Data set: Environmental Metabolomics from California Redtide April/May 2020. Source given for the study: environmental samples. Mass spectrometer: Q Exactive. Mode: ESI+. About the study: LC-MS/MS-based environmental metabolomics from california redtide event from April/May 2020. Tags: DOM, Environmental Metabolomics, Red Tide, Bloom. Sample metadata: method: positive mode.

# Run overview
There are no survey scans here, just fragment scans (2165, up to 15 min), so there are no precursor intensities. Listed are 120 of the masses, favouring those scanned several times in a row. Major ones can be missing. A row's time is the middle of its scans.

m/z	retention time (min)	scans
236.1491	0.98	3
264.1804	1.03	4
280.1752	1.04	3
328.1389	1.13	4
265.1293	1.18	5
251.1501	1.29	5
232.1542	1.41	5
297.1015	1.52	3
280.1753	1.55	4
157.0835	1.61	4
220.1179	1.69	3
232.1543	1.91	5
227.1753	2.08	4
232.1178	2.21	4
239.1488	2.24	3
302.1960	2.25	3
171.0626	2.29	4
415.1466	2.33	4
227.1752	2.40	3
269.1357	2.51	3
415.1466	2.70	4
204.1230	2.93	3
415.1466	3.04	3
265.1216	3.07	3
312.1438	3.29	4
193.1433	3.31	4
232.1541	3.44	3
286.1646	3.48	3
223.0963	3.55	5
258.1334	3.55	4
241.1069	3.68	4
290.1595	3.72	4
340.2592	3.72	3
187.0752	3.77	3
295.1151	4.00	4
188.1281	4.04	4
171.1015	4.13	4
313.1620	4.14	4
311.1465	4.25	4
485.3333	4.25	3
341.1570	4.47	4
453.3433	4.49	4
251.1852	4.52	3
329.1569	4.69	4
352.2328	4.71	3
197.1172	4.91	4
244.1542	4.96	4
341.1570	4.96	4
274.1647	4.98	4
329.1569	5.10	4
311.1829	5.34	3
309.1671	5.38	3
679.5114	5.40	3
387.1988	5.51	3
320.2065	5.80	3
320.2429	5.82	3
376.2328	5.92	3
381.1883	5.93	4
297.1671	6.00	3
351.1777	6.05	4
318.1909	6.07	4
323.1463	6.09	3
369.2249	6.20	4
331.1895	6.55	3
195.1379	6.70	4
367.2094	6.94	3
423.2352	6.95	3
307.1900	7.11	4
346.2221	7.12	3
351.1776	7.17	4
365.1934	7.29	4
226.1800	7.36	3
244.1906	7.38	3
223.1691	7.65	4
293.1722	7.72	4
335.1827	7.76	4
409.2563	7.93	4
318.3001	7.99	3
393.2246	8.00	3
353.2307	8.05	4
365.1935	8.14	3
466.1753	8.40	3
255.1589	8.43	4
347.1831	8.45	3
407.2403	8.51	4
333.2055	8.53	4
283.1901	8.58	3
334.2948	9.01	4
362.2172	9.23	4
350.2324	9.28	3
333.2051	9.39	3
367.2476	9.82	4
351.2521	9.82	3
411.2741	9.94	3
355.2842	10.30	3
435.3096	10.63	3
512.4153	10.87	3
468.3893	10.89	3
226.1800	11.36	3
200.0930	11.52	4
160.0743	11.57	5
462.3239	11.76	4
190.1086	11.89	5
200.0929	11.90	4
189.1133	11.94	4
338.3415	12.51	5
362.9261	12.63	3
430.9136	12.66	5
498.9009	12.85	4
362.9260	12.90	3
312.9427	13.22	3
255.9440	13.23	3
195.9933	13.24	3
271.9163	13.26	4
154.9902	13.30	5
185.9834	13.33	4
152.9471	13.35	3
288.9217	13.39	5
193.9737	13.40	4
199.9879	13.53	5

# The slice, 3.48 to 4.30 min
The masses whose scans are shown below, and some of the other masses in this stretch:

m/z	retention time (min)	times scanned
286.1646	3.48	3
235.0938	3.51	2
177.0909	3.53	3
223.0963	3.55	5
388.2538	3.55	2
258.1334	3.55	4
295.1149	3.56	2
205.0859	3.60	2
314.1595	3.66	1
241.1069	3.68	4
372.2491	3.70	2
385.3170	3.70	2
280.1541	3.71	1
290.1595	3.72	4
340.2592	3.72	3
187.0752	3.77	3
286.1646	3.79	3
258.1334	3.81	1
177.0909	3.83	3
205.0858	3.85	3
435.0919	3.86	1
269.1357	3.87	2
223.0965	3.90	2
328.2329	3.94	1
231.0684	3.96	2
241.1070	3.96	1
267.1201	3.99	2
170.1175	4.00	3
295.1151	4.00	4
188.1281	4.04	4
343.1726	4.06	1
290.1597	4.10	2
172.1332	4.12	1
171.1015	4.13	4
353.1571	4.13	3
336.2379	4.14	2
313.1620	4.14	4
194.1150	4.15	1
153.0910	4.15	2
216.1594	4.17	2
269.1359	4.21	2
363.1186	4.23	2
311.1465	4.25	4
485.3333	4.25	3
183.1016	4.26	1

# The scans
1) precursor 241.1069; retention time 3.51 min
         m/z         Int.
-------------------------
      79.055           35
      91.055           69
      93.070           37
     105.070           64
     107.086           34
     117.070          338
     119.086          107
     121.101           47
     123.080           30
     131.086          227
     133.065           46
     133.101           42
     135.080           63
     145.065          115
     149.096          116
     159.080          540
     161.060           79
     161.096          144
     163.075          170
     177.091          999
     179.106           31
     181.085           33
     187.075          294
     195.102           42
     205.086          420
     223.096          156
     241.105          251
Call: Ion C12H17O5+, likely [M+H]+ of C12H16O5; structure open. (p = 0.77).
Annotated peaks: 241.105: C12H17O5+ precursor | 205.086: C12H13O3+ (loss of 2 H2O) | 195.102: C11H15O3+ (loss of CH2O2) | 187.075: C12H11O2+ (loss of 3 H2O) | 177.091: C11H13O2+ (loss of CH2O2 + H2O) | 163.075: C10H11O2+ (loss of C2H6O3) | 161.096: C11H13O+ (loss of CH4O4) | 161.060: C10H9O2+ | 159.080: C11H11O+ | 149.096: C10H13O+ (loss of C2H4O4) | 145.065: C10H9O+ | 135.080: C9H11O+ (loss of C3H6O4) | 133.101: C10H13+ (loss of C2H4O5) | 133.065: C9H9O+ (loss of C3H8O4) | 131.086: C10H11+ (loss of C2H6O5) | 119.086: C9H11+ (loss of C3H6O5) | 117.070: C9H9+ (loss of C3H8O5) | 105.070: C8H9+ (loss of C4H8O5) | 91.055: C7H7+ (loss of C5H10O5)

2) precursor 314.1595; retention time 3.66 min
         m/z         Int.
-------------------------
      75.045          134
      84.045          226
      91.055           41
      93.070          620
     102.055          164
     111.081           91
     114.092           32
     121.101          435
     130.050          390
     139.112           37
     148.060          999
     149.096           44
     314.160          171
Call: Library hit: C(CCC(=O)O)(NCC=C(C)CCC=C(C)C(=O)O)C(=O)O; C15H23NO6; [M+H]+. Isomers are not excluded.
Annotated peaks: 314.160: C15H24NO6+ precursor | 149.096: C10H13O+ (loss of C5H11NO5) | 148.060: C5H10NO4+ from *NC(CCC(=O)O)C(=O)O | 139.112: C9H15O+ (loss of C6H9NO5) | 130.050: C5H8NO3+ (loss of C10H16O3) | 111.081: C7H11O+ | 102.055: C4H8NO2+ | 93.070: C7H9+ | 91.055: C7H7+ | 84.045: C4H6NO+ | 75.045: C3H7O2+

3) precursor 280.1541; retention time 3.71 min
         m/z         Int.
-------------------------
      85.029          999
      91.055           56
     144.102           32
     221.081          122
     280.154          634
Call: Composition C15H22NO4+; not identified further. (p = 1.00).
Annotated peaks: 280.154: C15H22NO4+ precursor | 221.081: C12H13O4+ (loss of C3H9N) | 91.055: C7H7+ (loss of C8H15NO4) | 85.029: C4H5O2+ (loss of C11H17NO2)

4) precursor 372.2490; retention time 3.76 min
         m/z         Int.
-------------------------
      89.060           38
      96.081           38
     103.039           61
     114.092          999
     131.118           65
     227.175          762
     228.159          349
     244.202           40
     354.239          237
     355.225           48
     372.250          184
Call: Tentative composition C18H34N3O5+. (p = 0.76).
Annotated peaks: 372.250: C18H34N3O5+ precursor | 355.225: C18H31N2O5+ (loss of NH3) | 244.202: C12H26N3O2+ (loss of C6H8O3) | 228.159: C12H22NO3+ (loss of C6H12N2O2) | 227.175: C12H23N2O2+ (loss of C6H11NO3) | 131.118: C6H15N2O+ | 114.092: C6H12NO+ | 103.039: C4H7O3+

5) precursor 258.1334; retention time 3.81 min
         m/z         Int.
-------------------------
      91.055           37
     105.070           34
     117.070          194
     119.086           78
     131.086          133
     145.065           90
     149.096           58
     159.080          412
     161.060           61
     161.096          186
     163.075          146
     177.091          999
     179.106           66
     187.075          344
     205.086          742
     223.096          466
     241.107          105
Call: Ion C12H20NO5+, likely [M+NH4]+ of C12H16O5; structure open. (p = 0.99).
Annotated peaks: 223.096: C12H15O4+ (loss of H2O + NH3) | 205.086: C12H13O3+ (loss of 2 H2O + NH3) | 187.075: C12H11O2+ | 179.106: C11H15O2+ (loss of CH5NO3) | 177.091: C11H13O2+ | 163.075: C10H11O2+ | 161.096: C11H13O+ | 161.060: C10H9O2+ | 159.080: C11H11O+ | 149.096: C10H13O+ (loss of C2H7NO4) | 145.065: C10H9O+ | 131.086: C10H11+ | 119.086: C9H11+ (loss of C3H9NO5) | 117.070: C9H9+

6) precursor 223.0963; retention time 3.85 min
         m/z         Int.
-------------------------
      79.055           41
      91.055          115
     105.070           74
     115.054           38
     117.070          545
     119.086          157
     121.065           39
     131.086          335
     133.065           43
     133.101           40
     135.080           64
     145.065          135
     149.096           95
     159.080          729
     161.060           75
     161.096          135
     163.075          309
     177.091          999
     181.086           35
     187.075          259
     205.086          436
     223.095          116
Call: Composition C12H15O4+; not identified further. (p = 1.00).
Annotated peaks: 223.095: C12H15O4+ precursor | 205.086: C12H13O3+ (loss of H2O) | 187.075: C12H11O2+ (loss of 2 H2O) | 177.091: C11H13O2+ (loss of CH2O2) | 163.075: C10H11O2+ (loss of C2H4O2) | 161.096: C11H13O+ (loss of CH2O3) | 161.060: C10H9O2+ (loss of C2H6O2) | 159.080: C11H11O+ (loss of CH2O2 + H2O) | 149.096: C10H13O+ (loss of C2H2O3) | 145.065: C10H9O+ (loss of C2H6O3) | 135.080: C9H11O+ (loss of C3H4O3) | 133.101: C10H13+ (loss of C2H2O4) | 133.065: C9H9O+ (loss of C3H6O3) | 131.086: C10H11+ (loss of C2H4O4) | 119.086: C9H11+ (loss of C3H4O4) | 117.070: C9H9+ (loss of C3H6O4) | 105.070: C8H9+ (loss of C4H6O4) | 91.055: C7H7+ (loss of C5H8O4) | 79.055: C6H7+ (loss of C6H8O4)

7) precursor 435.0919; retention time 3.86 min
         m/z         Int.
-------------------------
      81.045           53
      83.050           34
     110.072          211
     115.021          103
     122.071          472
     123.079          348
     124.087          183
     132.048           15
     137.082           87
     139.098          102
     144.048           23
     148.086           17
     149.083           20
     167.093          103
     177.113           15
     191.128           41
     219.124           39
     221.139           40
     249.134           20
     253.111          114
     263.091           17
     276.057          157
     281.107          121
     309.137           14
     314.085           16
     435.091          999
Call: Fragments with one fitting formula: 139.098 C6H11N4+, 137.082 C6H9N4+, 124.087 C6H10N3+, 122.071 C6H8N3+, 110.072 C5H8N3+, 83.050 C5H7O+, 81.045 C4H5N2+.

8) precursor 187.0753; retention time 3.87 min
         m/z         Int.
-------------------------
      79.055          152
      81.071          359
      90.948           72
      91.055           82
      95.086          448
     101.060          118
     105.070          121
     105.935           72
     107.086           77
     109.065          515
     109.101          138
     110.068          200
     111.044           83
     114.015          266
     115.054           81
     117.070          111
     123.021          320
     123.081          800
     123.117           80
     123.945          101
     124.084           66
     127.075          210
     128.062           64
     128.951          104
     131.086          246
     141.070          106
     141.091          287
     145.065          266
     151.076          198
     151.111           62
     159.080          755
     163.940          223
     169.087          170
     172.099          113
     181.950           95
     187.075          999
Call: Composition C12H11O2+; not identified further.

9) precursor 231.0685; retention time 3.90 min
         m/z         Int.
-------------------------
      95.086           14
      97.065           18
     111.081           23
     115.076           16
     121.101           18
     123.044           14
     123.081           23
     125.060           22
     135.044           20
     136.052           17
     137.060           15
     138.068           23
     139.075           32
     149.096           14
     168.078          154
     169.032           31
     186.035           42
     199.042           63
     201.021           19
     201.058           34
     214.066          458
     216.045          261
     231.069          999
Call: Level 3: related to the [M+H]+ ion of Tolmesoxide, COc1cc(C)c([S+](C)[O-])cc1OC, with +O (+15.9949 Da). (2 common, 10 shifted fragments) So [M+H]+ of C10H14O4S. The formula is firmer than the structure.
Annotated peaks: 231.069: C10H15O4S+ precursor | 216.045: C9H12O4S+• | 214.066: C10H14O3S+• | 199.042: C9H11O3S+ (loss of CH4O) | 168.078: C9H12O3+• | 139.075: C8H11O2+ (loss of C2H4O2S) | 137.060: C8H9O2+ (loss of C2H6O2S) | 125.060: C7H9O2+ (loss of C3H6O2S) | 123.044: C7H7O2+ (loss of C3H8O2S) | 97.065: C6H9O+ (loss of C4H6O3S)

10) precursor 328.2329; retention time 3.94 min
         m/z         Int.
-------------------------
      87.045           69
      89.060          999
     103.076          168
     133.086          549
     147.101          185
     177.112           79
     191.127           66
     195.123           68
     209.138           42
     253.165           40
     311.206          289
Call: Ion C14H34NO7+, likely [M+NH4]+ of C14H30O7; structure open. (p = 1.00).
Candidates for C14H30O7 [M+NH4]+, with the chance of each: OCCCOCCOCCOCCOCCOCCCO: 0.10 | OCCCOCCCOCCOCCOCCOCCO (in silico): 0.05 | CC(O)COC(C)COCCOCCOCCOCCO (in silico): 0.04 | not listed: 0.81
Annotated peaks: 311.206: C14H31O7+ (loss of NH3) | 209.138: C9H21O5+ (loss of C5H13NO2) | 195.123: C8H19O5+ (loss of C6H15NO2) | 177.112: C8H17O4+ | 147.101: C7H15O3+ | 133.086: C6H13O3+ | 103.076: C5H11O2+ | 89.060: C4H9O2+ | 87.045: C4H7O2+

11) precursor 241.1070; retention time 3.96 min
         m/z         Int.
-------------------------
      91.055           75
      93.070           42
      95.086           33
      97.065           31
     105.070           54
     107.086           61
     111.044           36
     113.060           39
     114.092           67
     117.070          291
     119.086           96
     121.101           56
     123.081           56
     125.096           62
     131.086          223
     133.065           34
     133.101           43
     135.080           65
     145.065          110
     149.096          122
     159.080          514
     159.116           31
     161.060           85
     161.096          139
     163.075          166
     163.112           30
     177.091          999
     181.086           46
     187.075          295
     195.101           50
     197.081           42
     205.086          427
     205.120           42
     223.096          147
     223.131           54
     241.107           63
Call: Ion C12H17O5+, likely [M+H]+ of C12H16O5; structure open. (p = 0.77).
Annotated peaks: 241.107: C12H17O5+ precursor | 223.096: C12H15O4+ (loss of H2O) | 205.086: C12H13O3+ (loss of 2 H2O) | 197.081: C10H13O4+ (loss of C2H4O) | 195.101: C11H15O3+ (loss of CH2O2) | 187.075: C12H11O2+ (loss of 3 H2O) | 181.086: C10H13O3+ (loss of C2H4O2) | 177.091: C11H13O2+ (loss of CH2O2 + H2O) | 163.075: C10H11O2+ (loss of C2H6O3) | 161.096: C11H13O+ (loss of CH4O4) | 161.060: C10H9O2+ | 159.080: C11H11O+ | 149.096: C10H13O+ (loss of C2H4O4) | 145.065: C10H9O+ | 135.080: C9H11O+ (loss of C3H6O4) | 133.101: C10H13+ (loss of C2H4O5) | 131.086: C10H11+ (loss of C2H6O5) | 125.096: C8H13O+ (loss of C4H4O4) | 119.086: C9H11+ (loss of C3H6O5) | 117.070: C9H9+ (loss of C3H8O5) | 107.086: C8H11+ (loss of C4H6O5) | 105.070: C8H9+ (loss of C4H8O5) | 93.070: C7H9+ (loss of C5H8O5) | 91.055: C7H7+ (loss of C5H10O5)

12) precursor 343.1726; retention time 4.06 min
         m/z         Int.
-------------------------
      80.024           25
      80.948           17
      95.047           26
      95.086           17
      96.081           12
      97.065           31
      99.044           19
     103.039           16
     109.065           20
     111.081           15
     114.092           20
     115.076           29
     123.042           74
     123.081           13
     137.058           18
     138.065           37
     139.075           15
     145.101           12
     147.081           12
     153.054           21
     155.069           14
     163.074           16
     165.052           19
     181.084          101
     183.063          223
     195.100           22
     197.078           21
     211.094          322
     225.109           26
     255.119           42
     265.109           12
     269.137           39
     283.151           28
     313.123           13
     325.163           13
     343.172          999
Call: Fragments with one fitting formula: 115.076 C6H11O2+, 114.092 C6H12NO+, 109.065 C7H9O+, 103.039 C4H7O3+, 99.044 C5H7O2+, 97.065 C6H9O+, 95.086 C7H11+.

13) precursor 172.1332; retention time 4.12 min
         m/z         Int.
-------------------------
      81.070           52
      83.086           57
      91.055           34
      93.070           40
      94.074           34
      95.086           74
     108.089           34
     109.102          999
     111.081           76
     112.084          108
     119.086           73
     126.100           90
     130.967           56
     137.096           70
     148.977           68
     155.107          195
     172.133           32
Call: Ion C9H18NO2+, likely [M+NH4]+ of C9H14O2; structure open. (p = 0.82).
Annotated peaks: 172.133: C9H18NO2+ precursor | 155.107: C9H15O2+ (loss of NH3) | 119.086: C9H11+ (loss of 2 H2O + NH3) | 111.081: C7H11O+ (loss of C2H7NO) | 109.102: C8H13+ (loss of CH5NO2) | 95.086: C7H11+ (loss of C2H7NO2) | 83.086: C6H11+ (loss of C3H7NO2) | 81.070: C6H9+ (loss of C3H9NO2)

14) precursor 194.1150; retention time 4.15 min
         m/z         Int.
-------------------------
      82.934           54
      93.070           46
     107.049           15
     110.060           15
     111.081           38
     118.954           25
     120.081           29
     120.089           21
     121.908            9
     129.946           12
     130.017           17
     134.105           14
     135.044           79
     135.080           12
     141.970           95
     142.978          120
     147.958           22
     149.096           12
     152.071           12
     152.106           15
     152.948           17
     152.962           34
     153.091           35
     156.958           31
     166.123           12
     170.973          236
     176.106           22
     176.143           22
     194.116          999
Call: Tentative composition C9H17NNaO2+. The call may need more than this one scan.

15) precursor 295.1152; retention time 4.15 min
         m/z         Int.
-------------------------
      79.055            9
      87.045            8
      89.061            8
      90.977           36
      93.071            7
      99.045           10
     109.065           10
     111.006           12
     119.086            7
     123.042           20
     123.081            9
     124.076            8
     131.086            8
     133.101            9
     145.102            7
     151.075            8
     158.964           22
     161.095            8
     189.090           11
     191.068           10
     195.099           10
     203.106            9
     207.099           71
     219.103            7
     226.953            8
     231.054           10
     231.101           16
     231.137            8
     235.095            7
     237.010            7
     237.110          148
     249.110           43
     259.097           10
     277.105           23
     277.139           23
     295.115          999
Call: Ion C13H20NaO6+, likely [M+Na]+ of C13H20O6; structure open. (p = 0.97).
Annotated peaks: 295.115: C13H20NaO6+ precursor | 277.105: C13H18NaO5+ (loss of H2O) | 249.110: C12H18NaO4+ (loss of CH2O2) | 237.110: C11H18NaO4+ (loss of C2H2O2) | 235.095: C11H16NaO4+ (loss of C2H4O2) | 219.103: C13H15O3+ | 207.099: C10H16NaO3+ (loss of C3H4O3) | 195.099: C9H16NaO3+ (loss of C4H4O3) | 191.068: C9H12NaO3+ (loss of C4H8O3) | 189.090: C10H14NaO2+ (loss of C3H6O4) | 161.095: C9H14NaO+ (loss of C4H6O5) | 151.075: C9H11O2+ (loss of C4H9NaO4) | 145.102: C11H13+ | 133.101: C10H13+ (loss of C3H7NaO6) | 131.086: C10H11+ | 123.042: C5H8NaO2+ (loss of C8H12O4) | 119.086: C9H11+ (loss of C4H9NaO6) | 111.006: C3H4NaO3+ (loss of C10H16O3) | 109.065: C7H9O+ (loss of C6H11NaO5) | 99.045: C5H7O2+ (loss of C8H13NaO4) | 93.071: C7H9+ | 89.061: C4H9O2+ | 87.045: C4H7O2+ | 79.055: C6H7+

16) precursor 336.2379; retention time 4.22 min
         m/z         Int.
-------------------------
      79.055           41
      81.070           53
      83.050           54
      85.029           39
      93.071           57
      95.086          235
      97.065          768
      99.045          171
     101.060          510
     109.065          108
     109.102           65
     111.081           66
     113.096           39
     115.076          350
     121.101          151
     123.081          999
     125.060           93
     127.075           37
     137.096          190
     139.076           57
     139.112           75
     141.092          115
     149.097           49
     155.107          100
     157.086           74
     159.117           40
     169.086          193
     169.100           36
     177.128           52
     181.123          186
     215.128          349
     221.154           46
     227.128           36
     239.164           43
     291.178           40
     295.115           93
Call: Ion C16H34NO6+, likely [M+NH4]+ of C16H30O6; structure open. (p = 0.77).
Annotated peaks: 239.164: C14H23O3+ | 221.154: C14H21O2+ | 181.123: C11H17O2+ | 177.128: C12H17O+ | 169.086: C9H13O3+ | 157.086: C8H13O3+ | 155.107: C9H15O2+ | 149.097: C10H13O+ | 141.092: C8H13O2+ | 139.112: C9H15O+ | 139.076: C8H11O2+ | 125.060: C7H9O2+ | 115.076: C6H11O2+ | 111.081: C7H11O+ | 109.102: C8H13+ | 109.065: C7H9O+ | 101.060: C5H9O2+ | 99.045: C5H7O2+ | 97.065: C6H9O+ | 95.086: C7H11+ | 93.071: C7H9+ | 83.050: C5H7O+ | 81.070: C6H9+ | 79.055: C6H7+

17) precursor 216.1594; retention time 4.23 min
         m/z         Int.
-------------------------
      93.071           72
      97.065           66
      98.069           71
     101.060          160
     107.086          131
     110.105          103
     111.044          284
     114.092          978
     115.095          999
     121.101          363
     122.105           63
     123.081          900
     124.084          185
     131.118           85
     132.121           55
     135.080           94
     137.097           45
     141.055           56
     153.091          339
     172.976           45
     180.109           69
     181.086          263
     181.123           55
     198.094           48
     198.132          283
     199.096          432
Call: Tentative composition C11H22NO3+. (p = 0.79).
Annotated peaks: 181.123: C11H17O2+ (loss of H2O + NH3) | 153.091: C9H13O2+ | 135.080: C9H11O+ | 114.092: C6H12NO+ (loss of C5H10O2) | 111.044: C6H7O2+ | 107.086: C8H11+ | 101.060: C5H9O2+ (loss of C6H13NO) | 97.065: C6H9O+ (loss of C5H13NO2) | 93.071: C7H9+

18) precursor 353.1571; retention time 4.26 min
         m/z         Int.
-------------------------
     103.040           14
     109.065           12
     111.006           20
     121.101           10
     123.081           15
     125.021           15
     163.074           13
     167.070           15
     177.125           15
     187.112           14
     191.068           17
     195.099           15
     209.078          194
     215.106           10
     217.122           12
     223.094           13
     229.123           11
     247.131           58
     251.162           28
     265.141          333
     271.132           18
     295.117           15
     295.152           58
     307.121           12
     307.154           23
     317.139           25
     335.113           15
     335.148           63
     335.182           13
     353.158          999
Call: Ion C16H26NaO7+, likely [M+Na]+ of C16H26O7; structure open. (p = 0.80).
Annotated peaks: 353.158: C16H26NaO7+ precursor | 335.148: C16H24NaO6+ (loss of H2O) | 295.152: C14H24NaO5+ (loss of C2H2O2) | 265.141: C13H22NaO4+ (loss of C3H4O3) | 251.162: C13H24NaO3+ (loss of C3H2O4) | 247.131: C13H20NaO3+ (loss of C3H6O4) | 209.078: C9H14NaO4+ (loss of C7H12O3) | 195.099: C9H16NaO3+ (loss of C7H10O4) | 191.068: C9H12NaO3+ (loss of C7H14O4) | 187.112: C13H15O+ | 177.125: C10H18NaO+ (loss of C6H8O6) | 167.070: C9H11O3+ (loss of C7H15NaO4) | 125.021: C4H6NaO3+ | 111.006: C3H4NaO3+ | 103.040: C4H7O3+

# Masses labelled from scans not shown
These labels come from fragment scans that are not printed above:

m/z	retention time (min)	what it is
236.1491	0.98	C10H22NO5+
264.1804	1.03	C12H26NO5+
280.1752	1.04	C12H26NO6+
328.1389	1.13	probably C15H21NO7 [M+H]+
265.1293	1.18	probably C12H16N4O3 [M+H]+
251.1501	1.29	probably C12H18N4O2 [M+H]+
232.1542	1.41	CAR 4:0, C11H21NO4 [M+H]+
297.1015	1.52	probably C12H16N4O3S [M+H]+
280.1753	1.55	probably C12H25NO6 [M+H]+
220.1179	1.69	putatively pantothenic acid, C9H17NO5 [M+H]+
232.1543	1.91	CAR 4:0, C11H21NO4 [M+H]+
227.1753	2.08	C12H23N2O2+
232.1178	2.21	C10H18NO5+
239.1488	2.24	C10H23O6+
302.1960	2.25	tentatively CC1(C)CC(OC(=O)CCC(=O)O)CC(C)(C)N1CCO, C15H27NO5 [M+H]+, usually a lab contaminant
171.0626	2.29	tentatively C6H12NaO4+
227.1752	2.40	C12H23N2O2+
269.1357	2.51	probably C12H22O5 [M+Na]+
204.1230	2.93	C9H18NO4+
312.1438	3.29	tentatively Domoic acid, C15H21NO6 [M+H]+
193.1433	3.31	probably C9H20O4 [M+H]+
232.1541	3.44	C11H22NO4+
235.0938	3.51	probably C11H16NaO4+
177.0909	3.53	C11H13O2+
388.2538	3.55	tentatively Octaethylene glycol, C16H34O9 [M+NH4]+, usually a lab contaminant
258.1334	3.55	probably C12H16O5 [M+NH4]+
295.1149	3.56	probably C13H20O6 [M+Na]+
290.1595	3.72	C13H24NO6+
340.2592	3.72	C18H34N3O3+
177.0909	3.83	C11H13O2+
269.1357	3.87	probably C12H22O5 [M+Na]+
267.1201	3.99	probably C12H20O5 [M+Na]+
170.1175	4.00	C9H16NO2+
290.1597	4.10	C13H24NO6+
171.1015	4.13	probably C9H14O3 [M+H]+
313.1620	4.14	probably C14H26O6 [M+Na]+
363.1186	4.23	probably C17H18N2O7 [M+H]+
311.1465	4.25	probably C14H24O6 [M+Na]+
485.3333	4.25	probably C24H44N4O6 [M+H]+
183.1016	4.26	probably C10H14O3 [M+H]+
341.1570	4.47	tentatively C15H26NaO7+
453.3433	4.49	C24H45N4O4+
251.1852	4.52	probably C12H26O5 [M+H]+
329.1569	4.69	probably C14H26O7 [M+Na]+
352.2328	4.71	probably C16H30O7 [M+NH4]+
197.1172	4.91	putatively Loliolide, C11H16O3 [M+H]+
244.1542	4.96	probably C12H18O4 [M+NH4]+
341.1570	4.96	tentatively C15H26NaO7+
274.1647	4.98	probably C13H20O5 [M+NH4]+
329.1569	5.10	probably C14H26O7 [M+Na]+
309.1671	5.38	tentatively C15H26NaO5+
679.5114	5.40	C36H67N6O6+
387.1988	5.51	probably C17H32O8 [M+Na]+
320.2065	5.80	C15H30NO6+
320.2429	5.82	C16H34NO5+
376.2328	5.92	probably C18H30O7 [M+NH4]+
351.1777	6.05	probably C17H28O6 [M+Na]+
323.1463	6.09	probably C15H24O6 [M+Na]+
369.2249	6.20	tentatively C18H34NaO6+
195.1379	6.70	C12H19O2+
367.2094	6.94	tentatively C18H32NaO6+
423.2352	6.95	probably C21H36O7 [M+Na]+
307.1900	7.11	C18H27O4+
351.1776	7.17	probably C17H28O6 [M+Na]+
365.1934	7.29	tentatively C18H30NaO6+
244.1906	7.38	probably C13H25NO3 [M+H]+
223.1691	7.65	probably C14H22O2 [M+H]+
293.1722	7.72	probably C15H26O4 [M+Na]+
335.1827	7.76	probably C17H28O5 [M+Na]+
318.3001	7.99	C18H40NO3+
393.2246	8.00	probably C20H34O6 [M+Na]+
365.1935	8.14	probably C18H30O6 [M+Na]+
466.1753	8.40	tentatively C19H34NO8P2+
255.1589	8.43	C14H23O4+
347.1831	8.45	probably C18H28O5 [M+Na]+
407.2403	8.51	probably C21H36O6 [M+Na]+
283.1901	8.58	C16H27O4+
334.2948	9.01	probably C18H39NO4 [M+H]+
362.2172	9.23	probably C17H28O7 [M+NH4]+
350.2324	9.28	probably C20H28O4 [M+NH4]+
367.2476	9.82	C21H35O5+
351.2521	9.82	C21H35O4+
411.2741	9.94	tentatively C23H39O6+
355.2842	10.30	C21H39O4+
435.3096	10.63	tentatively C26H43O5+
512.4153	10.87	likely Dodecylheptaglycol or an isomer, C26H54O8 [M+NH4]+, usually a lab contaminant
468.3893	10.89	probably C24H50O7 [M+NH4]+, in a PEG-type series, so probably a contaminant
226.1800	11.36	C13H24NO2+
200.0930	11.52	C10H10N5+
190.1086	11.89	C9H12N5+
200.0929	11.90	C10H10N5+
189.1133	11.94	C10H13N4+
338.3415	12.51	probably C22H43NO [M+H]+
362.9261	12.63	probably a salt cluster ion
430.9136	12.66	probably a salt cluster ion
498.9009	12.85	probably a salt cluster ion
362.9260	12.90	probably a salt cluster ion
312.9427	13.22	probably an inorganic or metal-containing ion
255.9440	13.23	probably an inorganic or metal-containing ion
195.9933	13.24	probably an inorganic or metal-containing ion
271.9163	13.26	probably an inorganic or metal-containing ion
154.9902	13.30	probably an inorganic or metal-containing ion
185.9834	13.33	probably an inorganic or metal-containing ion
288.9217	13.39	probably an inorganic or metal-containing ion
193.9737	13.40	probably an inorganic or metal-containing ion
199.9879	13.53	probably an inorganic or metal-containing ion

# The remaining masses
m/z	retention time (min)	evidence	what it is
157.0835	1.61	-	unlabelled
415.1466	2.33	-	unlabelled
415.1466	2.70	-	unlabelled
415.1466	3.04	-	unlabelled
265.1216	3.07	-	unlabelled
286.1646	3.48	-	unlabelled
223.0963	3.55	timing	probably [M+H-H2O]+ of the molecule that gives 258.1334 (C12H16O5)
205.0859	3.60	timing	probably [M+H-2H2O]+ of the molecule that gives 258.1334 (C12H16O5)
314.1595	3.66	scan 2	putatively CC(=CCNC(CCC(=O)O)C(=O)O)CCC=C(C)C(=O)O, C15H23NO6 [M+H]+
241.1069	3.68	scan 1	probably C12H16O5 [M+H]+
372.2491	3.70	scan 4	tentatively C18H34N3O5+
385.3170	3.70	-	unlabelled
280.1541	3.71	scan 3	C15H22NO4+
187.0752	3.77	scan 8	probably C12H11O2+
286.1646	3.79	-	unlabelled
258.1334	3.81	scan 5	probably C12H16O5 [M+NH4]+
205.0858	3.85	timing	probably [M+H-2H2O]+ of the molecule that gives 258.1334 (C12H16O5)
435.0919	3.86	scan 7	unlabelled
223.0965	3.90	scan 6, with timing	probably [M+H-H2O]+ of the molecule that gives 241.1070 (C12H16O5)
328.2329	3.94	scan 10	probably C14H30O7 [M+NH4]+
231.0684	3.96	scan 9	probably C10H14O4S [M+H]+
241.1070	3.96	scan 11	probably C12H16O5 [M+H]+
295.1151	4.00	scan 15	probably C13H20O6 [M+Na]+
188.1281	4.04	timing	probably [M+NH4]+ of the molecule that gives 171.1015 (C9H14O3)
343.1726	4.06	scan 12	unlabelled
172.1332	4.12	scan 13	probably C9H14O2 [M+NH4]+
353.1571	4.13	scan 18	probably C16H26O7 [M+Na]+
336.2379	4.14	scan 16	probably C16H30O6 [M+NH4]+
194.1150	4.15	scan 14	tentatively C9H17NNaO2+
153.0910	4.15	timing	probably [M+H-H2O]+ of the molecule that gives 171.1015 (C9H14O3)
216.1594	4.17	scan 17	tentatively C11H22NO3+
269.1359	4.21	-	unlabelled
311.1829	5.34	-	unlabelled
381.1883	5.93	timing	probably [M+Na]+ of the molecule that gives 376.2328 (C18H30O7)
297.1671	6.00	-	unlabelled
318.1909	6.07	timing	probably [M+NH4]+ of the molecule that gives 323.1463 (C15H24O6)
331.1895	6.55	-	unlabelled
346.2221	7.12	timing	probably [M+NH4]+ of the molecule that gives 351.1776 (C17H28O6)
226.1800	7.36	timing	probably [M+H-H2O]+ of the molecule that gives 244.1906 (C13H25NO3)
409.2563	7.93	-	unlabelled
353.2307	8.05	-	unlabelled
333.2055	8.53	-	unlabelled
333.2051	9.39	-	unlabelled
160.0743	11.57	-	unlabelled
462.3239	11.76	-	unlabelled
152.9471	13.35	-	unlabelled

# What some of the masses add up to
- At 3.55 min, 3 masses probably come from one molecule, C12H16O5: 258.1334 [M+NH4]+, 223.0963 [M+H-H2O]+ and 205.0859 [M+H-2H2O]+.
- At 3.81 min, 2 masses probably come from one molecule, C12H16O5: 258.1334 [M+NH4]+ and 205.0858 [M+H-2H2O]+.
- At 3.96 min, 2 masses probably come from one molecule, C12H16O5: 241.1070 [M+H]+ and 223.0965 [M+H-H2O]+.
- At 4.13 min, 3 masses probably come from one molecule, C9H14O3: 171.1015 [M+H]+, 188.1281 [M+NH4]+ and 153.0910 [M+H-H2O]+.
- At 5.92 min, 2 masses probably come from one molecule, C18H30O7: 376.2328 [M+NH4]+ and 381.1883 [M+Na]+.
- At 6.09 min, 2 masses probably come from one molecule, C15H24O6: 323.1463 [M+Na]+ and 318.1909 [M+NH4]+.
- At 7.17 min, 2 masses probably come from one molecule, C17H28O6: 351.1776 [M+Na]+ and 346.2221 [M+NH4]+.
- At 7.38 min, 2 masses probably come from one molecule, C13H25NO3: 244.1906 [M+H]+ and 226.1800 [M+H-H2O]+.